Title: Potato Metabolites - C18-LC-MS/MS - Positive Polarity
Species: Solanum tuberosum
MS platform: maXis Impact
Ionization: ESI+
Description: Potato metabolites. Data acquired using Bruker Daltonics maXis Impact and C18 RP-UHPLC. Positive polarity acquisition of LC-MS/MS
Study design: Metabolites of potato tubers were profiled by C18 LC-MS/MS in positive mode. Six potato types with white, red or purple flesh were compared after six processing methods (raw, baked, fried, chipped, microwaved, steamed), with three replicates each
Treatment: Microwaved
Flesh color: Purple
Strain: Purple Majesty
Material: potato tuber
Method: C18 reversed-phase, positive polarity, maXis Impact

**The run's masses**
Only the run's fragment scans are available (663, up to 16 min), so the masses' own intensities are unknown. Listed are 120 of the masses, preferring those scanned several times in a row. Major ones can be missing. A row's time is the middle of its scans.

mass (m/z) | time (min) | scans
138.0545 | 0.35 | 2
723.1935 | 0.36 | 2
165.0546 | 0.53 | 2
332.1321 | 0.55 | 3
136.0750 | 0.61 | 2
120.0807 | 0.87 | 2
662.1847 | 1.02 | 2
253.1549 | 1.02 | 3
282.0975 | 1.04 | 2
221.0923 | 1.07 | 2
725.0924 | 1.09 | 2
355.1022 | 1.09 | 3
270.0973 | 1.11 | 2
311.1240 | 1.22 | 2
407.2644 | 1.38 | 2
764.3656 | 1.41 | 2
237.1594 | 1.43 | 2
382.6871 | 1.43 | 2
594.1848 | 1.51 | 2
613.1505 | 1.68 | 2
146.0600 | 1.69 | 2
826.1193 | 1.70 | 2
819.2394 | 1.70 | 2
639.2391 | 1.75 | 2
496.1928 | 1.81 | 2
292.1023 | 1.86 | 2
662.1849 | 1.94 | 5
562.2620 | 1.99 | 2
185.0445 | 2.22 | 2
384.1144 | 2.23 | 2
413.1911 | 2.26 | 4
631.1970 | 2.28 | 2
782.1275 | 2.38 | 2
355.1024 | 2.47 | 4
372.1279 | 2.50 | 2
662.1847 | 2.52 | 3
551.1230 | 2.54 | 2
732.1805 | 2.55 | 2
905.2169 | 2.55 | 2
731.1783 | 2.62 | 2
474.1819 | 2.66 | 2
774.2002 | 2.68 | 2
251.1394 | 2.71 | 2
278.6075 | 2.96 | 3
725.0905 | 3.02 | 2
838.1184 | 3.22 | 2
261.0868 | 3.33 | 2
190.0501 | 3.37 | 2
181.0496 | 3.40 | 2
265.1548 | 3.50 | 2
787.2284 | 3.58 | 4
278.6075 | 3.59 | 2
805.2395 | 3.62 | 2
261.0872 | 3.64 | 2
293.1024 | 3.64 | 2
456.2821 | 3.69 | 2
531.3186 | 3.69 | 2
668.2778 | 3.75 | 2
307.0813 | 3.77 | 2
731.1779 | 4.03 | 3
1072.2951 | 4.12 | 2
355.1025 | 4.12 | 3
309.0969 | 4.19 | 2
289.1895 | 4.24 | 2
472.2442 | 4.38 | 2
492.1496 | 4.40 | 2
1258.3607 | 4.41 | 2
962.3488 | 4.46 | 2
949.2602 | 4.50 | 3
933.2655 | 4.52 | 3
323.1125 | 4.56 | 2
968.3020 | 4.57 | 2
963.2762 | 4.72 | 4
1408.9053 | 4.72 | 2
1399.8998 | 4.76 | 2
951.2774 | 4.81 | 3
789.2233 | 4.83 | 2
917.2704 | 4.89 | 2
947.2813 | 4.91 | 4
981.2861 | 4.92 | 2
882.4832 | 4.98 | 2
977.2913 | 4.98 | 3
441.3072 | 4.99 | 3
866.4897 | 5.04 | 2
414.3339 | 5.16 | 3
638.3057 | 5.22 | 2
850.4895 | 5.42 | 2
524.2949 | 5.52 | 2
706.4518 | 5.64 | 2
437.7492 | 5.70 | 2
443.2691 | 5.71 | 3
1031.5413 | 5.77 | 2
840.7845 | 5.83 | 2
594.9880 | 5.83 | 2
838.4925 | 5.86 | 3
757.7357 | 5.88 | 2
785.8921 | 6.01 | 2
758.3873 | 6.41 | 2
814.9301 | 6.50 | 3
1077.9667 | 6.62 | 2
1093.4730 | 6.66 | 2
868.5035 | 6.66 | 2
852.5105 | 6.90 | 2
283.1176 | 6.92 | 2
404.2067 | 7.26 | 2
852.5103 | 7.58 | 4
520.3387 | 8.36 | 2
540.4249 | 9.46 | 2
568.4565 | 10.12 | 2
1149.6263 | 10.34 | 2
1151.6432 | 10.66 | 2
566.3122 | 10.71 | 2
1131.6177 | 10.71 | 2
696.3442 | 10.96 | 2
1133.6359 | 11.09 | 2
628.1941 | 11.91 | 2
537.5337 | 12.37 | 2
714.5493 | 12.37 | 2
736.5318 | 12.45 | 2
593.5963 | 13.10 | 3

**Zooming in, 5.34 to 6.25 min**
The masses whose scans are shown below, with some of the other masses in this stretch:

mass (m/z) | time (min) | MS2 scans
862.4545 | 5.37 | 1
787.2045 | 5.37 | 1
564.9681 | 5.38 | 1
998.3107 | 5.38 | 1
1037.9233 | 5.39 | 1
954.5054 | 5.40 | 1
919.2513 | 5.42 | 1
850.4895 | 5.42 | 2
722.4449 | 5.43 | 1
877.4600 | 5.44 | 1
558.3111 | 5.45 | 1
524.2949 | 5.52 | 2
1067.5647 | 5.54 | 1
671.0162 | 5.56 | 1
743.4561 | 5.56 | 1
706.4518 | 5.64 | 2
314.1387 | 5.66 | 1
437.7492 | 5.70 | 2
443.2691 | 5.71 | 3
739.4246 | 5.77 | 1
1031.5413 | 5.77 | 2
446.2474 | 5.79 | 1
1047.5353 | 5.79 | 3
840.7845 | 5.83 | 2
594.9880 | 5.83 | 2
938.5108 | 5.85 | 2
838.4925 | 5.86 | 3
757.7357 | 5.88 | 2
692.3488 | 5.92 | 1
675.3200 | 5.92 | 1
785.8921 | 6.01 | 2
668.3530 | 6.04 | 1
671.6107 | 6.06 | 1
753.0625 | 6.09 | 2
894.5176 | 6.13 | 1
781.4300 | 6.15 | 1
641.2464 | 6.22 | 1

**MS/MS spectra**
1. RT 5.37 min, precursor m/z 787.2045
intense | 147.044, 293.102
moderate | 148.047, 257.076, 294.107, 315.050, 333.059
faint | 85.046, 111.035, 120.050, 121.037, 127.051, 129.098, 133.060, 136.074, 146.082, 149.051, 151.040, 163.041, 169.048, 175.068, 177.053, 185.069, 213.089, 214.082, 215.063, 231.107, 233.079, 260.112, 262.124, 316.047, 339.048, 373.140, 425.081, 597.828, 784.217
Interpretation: Tentative composition C37H39O19+. Estimated probability 0.82.
Peak assignments: 333.059 = C16H13O8+; 315.050 = C16H11O7+; 293.102 = C15H17O6+; 233.079 = C13H13O4+; 213.089 = C14H13O2+; 177.053 = C10H9O3+; 147.044 = C9H7O2+

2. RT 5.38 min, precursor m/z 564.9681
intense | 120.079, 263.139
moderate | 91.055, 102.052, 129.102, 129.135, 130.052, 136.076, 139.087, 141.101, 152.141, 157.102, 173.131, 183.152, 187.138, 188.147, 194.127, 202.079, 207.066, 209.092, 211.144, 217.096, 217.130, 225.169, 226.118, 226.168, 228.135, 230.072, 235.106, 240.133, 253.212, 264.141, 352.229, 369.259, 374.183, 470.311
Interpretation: By mass alone: 157.102 C12H13+, 136.076 C8H10NO+, 91.055 C7H7+. Formula: undetermined. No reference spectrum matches.

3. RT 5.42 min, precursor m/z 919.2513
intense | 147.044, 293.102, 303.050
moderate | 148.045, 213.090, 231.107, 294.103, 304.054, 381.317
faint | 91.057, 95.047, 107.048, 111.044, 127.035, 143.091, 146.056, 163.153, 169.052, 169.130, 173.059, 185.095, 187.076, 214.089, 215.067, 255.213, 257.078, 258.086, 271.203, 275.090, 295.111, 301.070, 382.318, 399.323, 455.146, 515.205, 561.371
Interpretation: Composition C42H47O23+; not identified further. Estimated probability 1.00. Class: Flavonoids.
Peak assignments: 515.205 = C31H31O7+; 303.050 = C15H11O7+; 301.070 = C16H13O6+; 295.111 = C22H15O+; 293.102 = C15H17O6+; 255.213 = C19H27+; 213.090 = C14H13O2+; 187.076 = C12H11O2+; 173.059 = C11H9O2+; 147.044 = C9H7O2+; 111.044 = C6H7O2+

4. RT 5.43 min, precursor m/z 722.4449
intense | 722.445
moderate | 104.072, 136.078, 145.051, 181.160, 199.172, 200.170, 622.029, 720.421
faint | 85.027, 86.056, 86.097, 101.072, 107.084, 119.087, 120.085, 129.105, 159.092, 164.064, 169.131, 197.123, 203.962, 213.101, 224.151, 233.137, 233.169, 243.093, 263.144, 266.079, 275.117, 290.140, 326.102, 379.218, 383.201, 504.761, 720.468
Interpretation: By mass alone: 104.072 C4H10NO2+, 101.072 C4H9N2O+, 86.097 C5H12N+. Formula: undetermined. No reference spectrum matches.

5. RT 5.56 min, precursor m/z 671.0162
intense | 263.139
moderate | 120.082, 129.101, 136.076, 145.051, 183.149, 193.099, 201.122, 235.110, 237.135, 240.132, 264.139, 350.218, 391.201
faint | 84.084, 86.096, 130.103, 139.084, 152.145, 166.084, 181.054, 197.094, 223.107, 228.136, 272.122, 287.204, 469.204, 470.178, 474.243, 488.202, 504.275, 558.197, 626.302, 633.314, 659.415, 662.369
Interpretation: By mass alone: 120.082 C8H10N+, 86.096 C5H12N+. Formula: undetermined. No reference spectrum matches.

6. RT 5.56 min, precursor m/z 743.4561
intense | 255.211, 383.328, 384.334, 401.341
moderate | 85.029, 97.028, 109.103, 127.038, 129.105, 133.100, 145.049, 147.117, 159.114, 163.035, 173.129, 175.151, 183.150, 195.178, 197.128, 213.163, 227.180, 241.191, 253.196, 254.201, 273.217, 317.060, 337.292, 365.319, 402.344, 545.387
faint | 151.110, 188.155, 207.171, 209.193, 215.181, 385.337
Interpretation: Composition C39H67O13+; not identified further. Estimated probability 0.99.
Peak assignments: 545.387 = C33H53O6+ (loss of C6H14O7); 401.341 = C27H45O2+; 383.328 = C27H43O+; 365.319 = C27H41+; 255.211 = C19H27+; 253.196 = C19H25+; 227.180 = C17H23+; 215.181 = C16H23+; 213.163 = C16H21+; 151.110 = C10H15O+; 147.117 = C11H15+; 145.049 = C6H9O4+; 127.038 = C6H7O3+; 97.028 = C5H5O2+; 85.029 = C4H5O2+

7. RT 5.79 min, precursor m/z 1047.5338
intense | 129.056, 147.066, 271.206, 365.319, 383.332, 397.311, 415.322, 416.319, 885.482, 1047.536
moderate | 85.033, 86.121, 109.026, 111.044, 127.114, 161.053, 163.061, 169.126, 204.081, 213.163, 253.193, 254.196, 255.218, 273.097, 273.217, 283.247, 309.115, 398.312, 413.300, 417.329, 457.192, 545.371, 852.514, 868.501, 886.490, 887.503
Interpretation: C51H83O22+; most likely C51H84O23 as [M+H-H2O]+. No structure assigned. Estimated probability 0.91.
Chance of each structure: CC(CCC1(O)OC2CC3C4CC=C5CC(OC6OC(COC7OC(CO)C(O)C(O)C7O)C(O)C(O)C6OC6OC(C)C(O)C(O)C6O)CCC5(C)C4CCC3(C)C2C1C)COC1OC(CO)C(O)C(O)C1O as [M+H-H2O]+: 9%; Protodeltonin, CC(CCC1(O)OC2CC3C4CC=C5CC(OC6OC(CO)C(OC7OC(CO)C(O)C(O)C7O)C(O)C6OC6OC(C)C(O)C(O)C6O)CCC5(C)C4CCC3(C)C2C1C)COC1OC(CO)C(O)C(O)C1O as [M+H-H2O]+: 5%; CC(CO)CCC1(O)OC2CC3C4CC=C5CC(OC6OC(CO)C(OC7OC(CO)C(O)C(O)C7OC7OC(CO)C(O)C(O)C7O)C(O)C6OC6OC(C)C(O)C(O)C6O)CCC5(C)C4CCC3(C)C2C1C as [M+H-H2O]+: 5%; CC1=C(CCC(C)COC2OC(CO)C(O)C(O)C2O)OC2CC3C4CC=C5CC(OC6OC(CO)C(OC7OC(CO)C(O)C(O)C7O)C(O)C6OC6OC(C)C(O)C(O)C6O)CCC5(C)C4CCC3(C)C12 as [M+H]+: 4%; CC(CCC1(O)OC2CC3C4CC=C5CC(OC6OC(CO)C(O)C(O)C6OC6OC(C)C(O)C(O)C6O)CCC5(C)C4CCC3(C)C2C1C)COC1OC(CO)C(O)C(O)C1OC1OC(CO)C(O)C(O)C1O as [M+H-H2O]+: 4%; other: 73%
Peak assignments: 1047.536 = C51H83O22+ (precursor); 885.482 = C45H73O17+ (loss of C6H10O5); 415.322 = C27H43O3+; 397.311 = C27H41O2+; 383.332 = C27H43O+; 365.319 = C27H41+; 273.097 = C12H17O7+; 271.206 = C19H27O+; 253.193 = C19H25+; 213.163 = C16H21+; 147.066 = C6H11O4+; 129.056 = C6H9O3+; 111.044 = C6H7O2+

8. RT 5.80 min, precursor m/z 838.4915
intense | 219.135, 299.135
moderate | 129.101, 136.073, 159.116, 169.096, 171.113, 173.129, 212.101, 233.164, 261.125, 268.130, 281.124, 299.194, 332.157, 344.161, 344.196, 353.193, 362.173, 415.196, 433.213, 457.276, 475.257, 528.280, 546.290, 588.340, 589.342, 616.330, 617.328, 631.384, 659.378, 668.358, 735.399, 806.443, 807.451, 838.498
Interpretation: Mass differences fit CH5N to 807.451. By mass alone: 159.116 C12H15+. Formula: undetermined. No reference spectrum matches.

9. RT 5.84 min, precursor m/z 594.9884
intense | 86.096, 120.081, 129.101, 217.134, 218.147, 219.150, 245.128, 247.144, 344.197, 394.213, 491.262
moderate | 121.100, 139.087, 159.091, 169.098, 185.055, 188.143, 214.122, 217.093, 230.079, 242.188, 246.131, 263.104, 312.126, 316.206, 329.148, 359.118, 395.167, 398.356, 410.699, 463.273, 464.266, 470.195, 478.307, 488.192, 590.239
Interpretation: By mass alone: 139.087 C7H11N2O+, 120.081 C8H10N+, 86.096 C5H12N+. Formula: undetermined. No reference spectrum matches.

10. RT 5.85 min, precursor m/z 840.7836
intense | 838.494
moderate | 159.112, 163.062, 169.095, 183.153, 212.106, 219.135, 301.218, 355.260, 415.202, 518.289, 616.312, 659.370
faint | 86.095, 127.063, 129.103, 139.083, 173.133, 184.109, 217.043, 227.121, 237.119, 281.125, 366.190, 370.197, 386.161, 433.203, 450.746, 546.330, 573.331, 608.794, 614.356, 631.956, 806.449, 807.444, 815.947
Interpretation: By mass alone: 173.133 C13H17+, 129.103 C6H13N2O+. Formula: undetermined. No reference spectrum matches.

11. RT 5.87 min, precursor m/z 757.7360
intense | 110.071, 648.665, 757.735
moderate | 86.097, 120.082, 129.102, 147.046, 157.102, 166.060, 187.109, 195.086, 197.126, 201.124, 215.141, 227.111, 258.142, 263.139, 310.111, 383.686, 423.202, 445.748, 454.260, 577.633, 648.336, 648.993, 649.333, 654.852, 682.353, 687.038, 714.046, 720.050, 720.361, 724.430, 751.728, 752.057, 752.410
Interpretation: By mass alone: 157.102 C12H13+, 120.082 C8H10N+, 86.097 C5H12N+. Formula: undetermined. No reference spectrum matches.

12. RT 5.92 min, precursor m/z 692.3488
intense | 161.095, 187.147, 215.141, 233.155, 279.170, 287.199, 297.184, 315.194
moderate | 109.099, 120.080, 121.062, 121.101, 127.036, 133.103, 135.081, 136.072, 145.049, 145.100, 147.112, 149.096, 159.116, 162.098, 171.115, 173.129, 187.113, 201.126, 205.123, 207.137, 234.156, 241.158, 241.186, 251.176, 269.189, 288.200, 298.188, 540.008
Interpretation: C32H54NO15+; most likely C32H50O15 as [M+NH4]+. No structure assigned. Estimated probability 0.95.
Peak assignments: 315.194 = C20H27O3+; 297.184 = C20H25O2+; 287.199 = C19H27O2+; 269.189 = C19H25O+; 241.158 = C17H21O+; 233.155 = C15H21O2+; 215.141 = C15H19O+; 207.137 = C13H19O2+; 205.123 = C13H17O2+; 201.126 = C14H17O+; 187.147 = C14H19+; 161.095 = C11H13O+; 159.116 = C12H15+; 149.096 = C10H13O+; 145.100 = C11H13+; 145.049 = C6H9O4+; 135.081 = C9H11O+; 121.101 = C9H13+

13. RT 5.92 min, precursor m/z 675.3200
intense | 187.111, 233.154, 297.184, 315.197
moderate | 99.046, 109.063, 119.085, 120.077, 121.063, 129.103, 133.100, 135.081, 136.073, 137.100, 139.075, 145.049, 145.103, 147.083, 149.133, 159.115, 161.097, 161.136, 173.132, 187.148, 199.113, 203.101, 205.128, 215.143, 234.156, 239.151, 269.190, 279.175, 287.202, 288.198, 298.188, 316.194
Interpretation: Comes out with scan 12, and together they fit one molecule, C32H50O15, as [M+NH4]+ there and [M+H]+ here. Going by this scan only: By mass alone: 149.133 C11H17+, 135.081 C9H11O+, 129.103 C6H13N2O+, 119.085 C9H11+. Formula: undetermined. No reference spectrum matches.

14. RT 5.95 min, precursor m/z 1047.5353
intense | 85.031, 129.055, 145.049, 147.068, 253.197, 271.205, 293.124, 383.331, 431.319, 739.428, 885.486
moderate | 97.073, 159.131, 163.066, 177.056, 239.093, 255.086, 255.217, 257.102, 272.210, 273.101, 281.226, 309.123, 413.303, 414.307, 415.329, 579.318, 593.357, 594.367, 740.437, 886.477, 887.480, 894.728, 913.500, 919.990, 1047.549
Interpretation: C51H83O22+; most likely C51H84O23 as [M+H-H2O]+. No structure assigned. Estimated probability 0.83.
Chance of each structure: CC1OC(OC2C(CO)OC(OC3CCC4(C)C(=CCC5C4CCC4(C)C5CC5OC6(CCC(COC7OC(CO)C(O)C(O)C7O)CO6)C(C)C54)C3)C(OC3OC(C)C(O)C(O)C3O)C2O)C(O)C(O)C1O as [M+H]+: 7%; CC1OC(OC2C(CO)OC(OC3CCC4(C)C(=CCC5C4CCC4(C)C5CC5OC(O)(CCC(CO)COC6OC(CO)C(O)C(O)C6O)C(C)C54)C3)C(OC3OC(C)C(O)C(O)C3O)C2O)C(O)C(O)C1O as [M+H-H2O]+: 4%; CC1=C(CCC(CO)COC2OC(CO)C(O)C(O)C2O)OC2CC3C4CC=C5CC(OC6OC(CO)C(OC7OC(C)C(O)C(O)C7O)C(O)C6OC6OC(C)C(O)C(O)C6O)CCC5(C)C4CCC3(C)C12 as [M+H]+: 3%; other: 86%
Peak assignments: 885.486 = C45H73O17+ (loss of C6H10O5); 593.357 = C29H53O12+; 413.303 = C27H41O3+; 383.331 = C27H43O+; 293.124 = C12H21O8+; 281.226 = C21H29+; 271.205 = C19H27O+; 257.102 = C12H17O6+; 255.086 = C12H15O6+; 253.197 = C19H25+; 239.093 = C12H15O5+; 177.056 = C10H9O3+; 145.049 = C6H9O4+; 129.055 = C6H9O3+

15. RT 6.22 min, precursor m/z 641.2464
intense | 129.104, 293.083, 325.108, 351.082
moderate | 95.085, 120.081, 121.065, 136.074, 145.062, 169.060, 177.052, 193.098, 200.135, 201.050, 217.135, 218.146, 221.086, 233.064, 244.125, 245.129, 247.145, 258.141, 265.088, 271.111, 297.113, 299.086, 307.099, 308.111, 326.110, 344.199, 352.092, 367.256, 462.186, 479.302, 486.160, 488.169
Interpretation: By mass alone: 120.081 C8H10N+, 95.085 C7H11+. Formula: undetermined. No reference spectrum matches.

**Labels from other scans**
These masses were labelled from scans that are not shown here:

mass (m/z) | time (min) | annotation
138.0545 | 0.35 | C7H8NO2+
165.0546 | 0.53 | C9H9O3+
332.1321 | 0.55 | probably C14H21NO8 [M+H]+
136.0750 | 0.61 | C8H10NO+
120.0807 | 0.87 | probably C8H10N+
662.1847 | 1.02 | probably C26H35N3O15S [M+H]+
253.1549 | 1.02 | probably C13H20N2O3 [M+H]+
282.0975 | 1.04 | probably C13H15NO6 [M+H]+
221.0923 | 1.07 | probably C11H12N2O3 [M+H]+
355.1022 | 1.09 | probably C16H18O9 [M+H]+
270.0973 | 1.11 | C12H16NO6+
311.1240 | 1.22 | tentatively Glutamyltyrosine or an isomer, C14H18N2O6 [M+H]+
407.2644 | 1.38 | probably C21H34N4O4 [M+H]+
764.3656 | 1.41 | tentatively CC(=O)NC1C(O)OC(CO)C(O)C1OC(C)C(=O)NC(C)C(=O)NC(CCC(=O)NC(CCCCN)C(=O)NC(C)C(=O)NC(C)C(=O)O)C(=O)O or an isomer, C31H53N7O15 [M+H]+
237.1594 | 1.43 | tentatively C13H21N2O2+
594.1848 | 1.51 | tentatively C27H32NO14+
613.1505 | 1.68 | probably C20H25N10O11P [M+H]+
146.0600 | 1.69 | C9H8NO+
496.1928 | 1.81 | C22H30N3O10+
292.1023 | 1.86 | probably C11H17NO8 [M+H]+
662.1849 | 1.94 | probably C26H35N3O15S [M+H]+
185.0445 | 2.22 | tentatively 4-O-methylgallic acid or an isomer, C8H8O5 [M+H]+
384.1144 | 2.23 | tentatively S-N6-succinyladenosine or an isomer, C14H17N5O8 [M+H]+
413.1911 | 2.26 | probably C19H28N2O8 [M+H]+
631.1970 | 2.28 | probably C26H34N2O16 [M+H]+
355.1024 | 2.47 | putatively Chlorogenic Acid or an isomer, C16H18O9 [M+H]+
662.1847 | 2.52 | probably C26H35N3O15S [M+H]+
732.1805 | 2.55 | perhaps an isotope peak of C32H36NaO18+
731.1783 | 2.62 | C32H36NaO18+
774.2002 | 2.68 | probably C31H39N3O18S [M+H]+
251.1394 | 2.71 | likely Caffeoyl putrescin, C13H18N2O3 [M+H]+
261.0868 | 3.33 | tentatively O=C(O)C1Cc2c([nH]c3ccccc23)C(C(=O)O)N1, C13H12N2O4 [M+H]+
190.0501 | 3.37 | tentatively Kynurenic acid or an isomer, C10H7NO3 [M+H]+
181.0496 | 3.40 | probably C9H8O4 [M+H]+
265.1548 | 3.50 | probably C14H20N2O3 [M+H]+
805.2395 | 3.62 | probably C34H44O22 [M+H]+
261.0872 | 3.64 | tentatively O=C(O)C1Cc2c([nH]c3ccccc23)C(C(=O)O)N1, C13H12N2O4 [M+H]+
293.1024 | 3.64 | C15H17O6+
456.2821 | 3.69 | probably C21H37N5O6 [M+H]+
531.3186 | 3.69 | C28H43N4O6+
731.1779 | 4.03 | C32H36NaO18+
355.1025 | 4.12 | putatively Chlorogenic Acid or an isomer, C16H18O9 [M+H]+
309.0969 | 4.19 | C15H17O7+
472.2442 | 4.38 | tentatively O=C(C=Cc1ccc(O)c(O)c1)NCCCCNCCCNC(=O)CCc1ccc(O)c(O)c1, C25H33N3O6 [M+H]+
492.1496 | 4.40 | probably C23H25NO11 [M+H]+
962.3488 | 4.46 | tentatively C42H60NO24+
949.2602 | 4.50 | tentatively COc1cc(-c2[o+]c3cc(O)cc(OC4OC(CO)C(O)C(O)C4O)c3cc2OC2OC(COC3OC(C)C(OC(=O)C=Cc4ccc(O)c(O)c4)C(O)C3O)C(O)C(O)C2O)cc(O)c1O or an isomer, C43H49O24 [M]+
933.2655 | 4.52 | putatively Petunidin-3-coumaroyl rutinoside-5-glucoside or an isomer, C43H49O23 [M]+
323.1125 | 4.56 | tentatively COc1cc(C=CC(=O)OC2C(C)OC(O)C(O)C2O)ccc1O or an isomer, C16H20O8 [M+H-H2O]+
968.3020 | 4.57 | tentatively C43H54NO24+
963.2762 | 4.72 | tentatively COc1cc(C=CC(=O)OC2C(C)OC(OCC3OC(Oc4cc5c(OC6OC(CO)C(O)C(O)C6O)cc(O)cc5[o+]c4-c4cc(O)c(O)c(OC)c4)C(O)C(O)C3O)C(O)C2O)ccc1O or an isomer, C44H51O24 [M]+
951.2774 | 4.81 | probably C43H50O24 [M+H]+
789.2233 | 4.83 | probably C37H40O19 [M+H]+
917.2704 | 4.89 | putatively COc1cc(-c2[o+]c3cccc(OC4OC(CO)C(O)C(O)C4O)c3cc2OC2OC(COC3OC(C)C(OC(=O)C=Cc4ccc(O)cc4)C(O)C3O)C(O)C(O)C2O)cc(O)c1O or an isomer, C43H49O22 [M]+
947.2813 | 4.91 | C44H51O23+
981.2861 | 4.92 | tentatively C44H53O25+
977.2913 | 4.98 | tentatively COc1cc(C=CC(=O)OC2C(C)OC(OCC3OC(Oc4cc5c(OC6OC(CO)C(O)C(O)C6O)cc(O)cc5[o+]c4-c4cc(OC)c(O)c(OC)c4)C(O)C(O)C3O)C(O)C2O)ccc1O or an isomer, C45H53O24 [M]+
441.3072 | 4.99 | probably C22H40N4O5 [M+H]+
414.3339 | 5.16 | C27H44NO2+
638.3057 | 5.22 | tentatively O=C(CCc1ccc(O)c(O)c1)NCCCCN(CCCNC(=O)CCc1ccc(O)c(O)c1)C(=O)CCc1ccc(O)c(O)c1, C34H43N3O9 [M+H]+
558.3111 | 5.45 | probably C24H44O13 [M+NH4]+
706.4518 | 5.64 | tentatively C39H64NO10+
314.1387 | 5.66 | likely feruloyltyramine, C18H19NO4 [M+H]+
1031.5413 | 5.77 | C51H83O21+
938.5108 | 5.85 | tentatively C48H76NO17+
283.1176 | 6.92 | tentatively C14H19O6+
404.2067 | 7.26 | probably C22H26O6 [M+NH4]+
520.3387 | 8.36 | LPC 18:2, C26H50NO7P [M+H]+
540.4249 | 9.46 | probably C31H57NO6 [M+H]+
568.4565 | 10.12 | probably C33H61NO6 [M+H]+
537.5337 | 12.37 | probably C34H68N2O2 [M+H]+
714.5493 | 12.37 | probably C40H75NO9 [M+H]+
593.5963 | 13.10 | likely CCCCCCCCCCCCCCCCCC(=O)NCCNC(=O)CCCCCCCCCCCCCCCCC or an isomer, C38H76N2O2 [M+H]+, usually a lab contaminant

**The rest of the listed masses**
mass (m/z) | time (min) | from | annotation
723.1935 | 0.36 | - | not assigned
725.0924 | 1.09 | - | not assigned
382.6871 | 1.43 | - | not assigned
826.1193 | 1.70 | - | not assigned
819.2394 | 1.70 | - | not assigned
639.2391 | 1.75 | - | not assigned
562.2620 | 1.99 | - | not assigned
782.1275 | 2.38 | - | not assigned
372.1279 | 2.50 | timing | probably [M+NH4]+ of the molecule that gives 355.1024 (putatively Chlorogenic Acid or an isomer)
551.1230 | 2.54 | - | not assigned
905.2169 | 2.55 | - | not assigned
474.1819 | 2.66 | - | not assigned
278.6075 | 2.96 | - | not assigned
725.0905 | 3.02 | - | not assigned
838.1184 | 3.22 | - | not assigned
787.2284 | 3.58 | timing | probably [M+H-H2O]+ of the molecule that gives 805.2395 (C34H44O22)
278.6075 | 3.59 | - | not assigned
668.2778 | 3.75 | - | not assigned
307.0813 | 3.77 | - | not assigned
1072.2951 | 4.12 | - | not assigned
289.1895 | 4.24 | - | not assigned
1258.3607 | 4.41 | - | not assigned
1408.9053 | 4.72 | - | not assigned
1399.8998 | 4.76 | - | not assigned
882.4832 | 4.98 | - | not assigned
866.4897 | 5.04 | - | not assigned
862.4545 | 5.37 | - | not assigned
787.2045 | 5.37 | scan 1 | tentatively C37H39O19+
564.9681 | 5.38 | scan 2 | not assigned
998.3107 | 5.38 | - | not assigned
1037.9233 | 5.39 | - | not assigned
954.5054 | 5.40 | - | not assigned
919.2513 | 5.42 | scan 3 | C42H47O23+
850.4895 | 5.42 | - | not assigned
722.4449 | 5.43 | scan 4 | not assigned
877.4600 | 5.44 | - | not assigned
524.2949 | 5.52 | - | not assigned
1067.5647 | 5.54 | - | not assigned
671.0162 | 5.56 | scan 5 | not assigned
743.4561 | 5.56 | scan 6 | C39H67O13+
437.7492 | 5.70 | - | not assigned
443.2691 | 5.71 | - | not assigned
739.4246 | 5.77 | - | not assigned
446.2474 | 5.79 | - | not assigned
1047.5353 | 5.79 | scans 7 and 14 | probably C51H84O23 [M+H-H2O]+
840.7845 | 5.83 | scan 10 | not assigned
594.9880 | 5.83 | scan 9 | not assigned
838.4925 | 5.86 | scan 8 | not assigned
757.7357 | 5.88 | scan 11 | not assigned
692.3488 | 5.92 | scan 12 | probably C32H50O15 [M+NH4]+
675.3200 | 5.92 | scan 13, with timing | probably [M+H]+ of the molecule that gives 692.3488 (C32H50O15)
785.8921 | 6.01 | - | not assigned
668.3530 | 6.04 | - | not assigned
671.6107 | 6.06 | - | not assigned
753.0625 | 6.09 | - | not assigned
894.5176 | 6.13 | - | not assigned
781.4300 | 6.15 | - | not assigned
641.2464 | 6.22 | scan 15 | not assigned
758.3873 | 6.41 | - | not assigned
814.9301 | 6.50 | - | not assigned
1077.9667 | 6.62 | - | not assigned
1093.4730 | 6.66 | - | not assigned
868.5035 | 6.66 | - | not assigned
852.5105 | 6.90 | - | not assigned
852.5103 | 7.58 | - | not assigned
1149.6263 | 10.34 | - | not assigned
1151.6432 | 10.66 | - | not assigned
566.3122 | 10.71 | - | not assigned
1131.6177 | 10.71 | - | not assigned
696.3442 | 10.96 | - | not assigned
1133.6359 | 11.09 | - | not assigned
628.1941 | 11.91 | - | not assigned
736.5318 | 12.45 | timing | probably [M+Na]+ of the molecule that gives 714.5493 (C40H75NO9)

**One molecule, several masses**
- At 2.47 min, 2 masses probably come from one molecule, putatively Chlorogenic Acid or an isomer (C16H18O9): 355.1024 [M+H]+ and 372.1279 [M+NH4]+.
- At 3.62 min, 2 masses probably come from one molecule, C34H44O22: 805.2395 [M+H]+ and 787.2284 [M+H-H2O]+.
- At 5.92 min, 2 masses probably come from one molecule, C32H50O15: 692.3488 [M+NH4]+ and 675.3200 [M+H]+.
- At 12.37 min, 2 masses probably come from one molecule, C40H75NO9: 714.5493 [M+H]+ and 736.5318 [M+Na]+.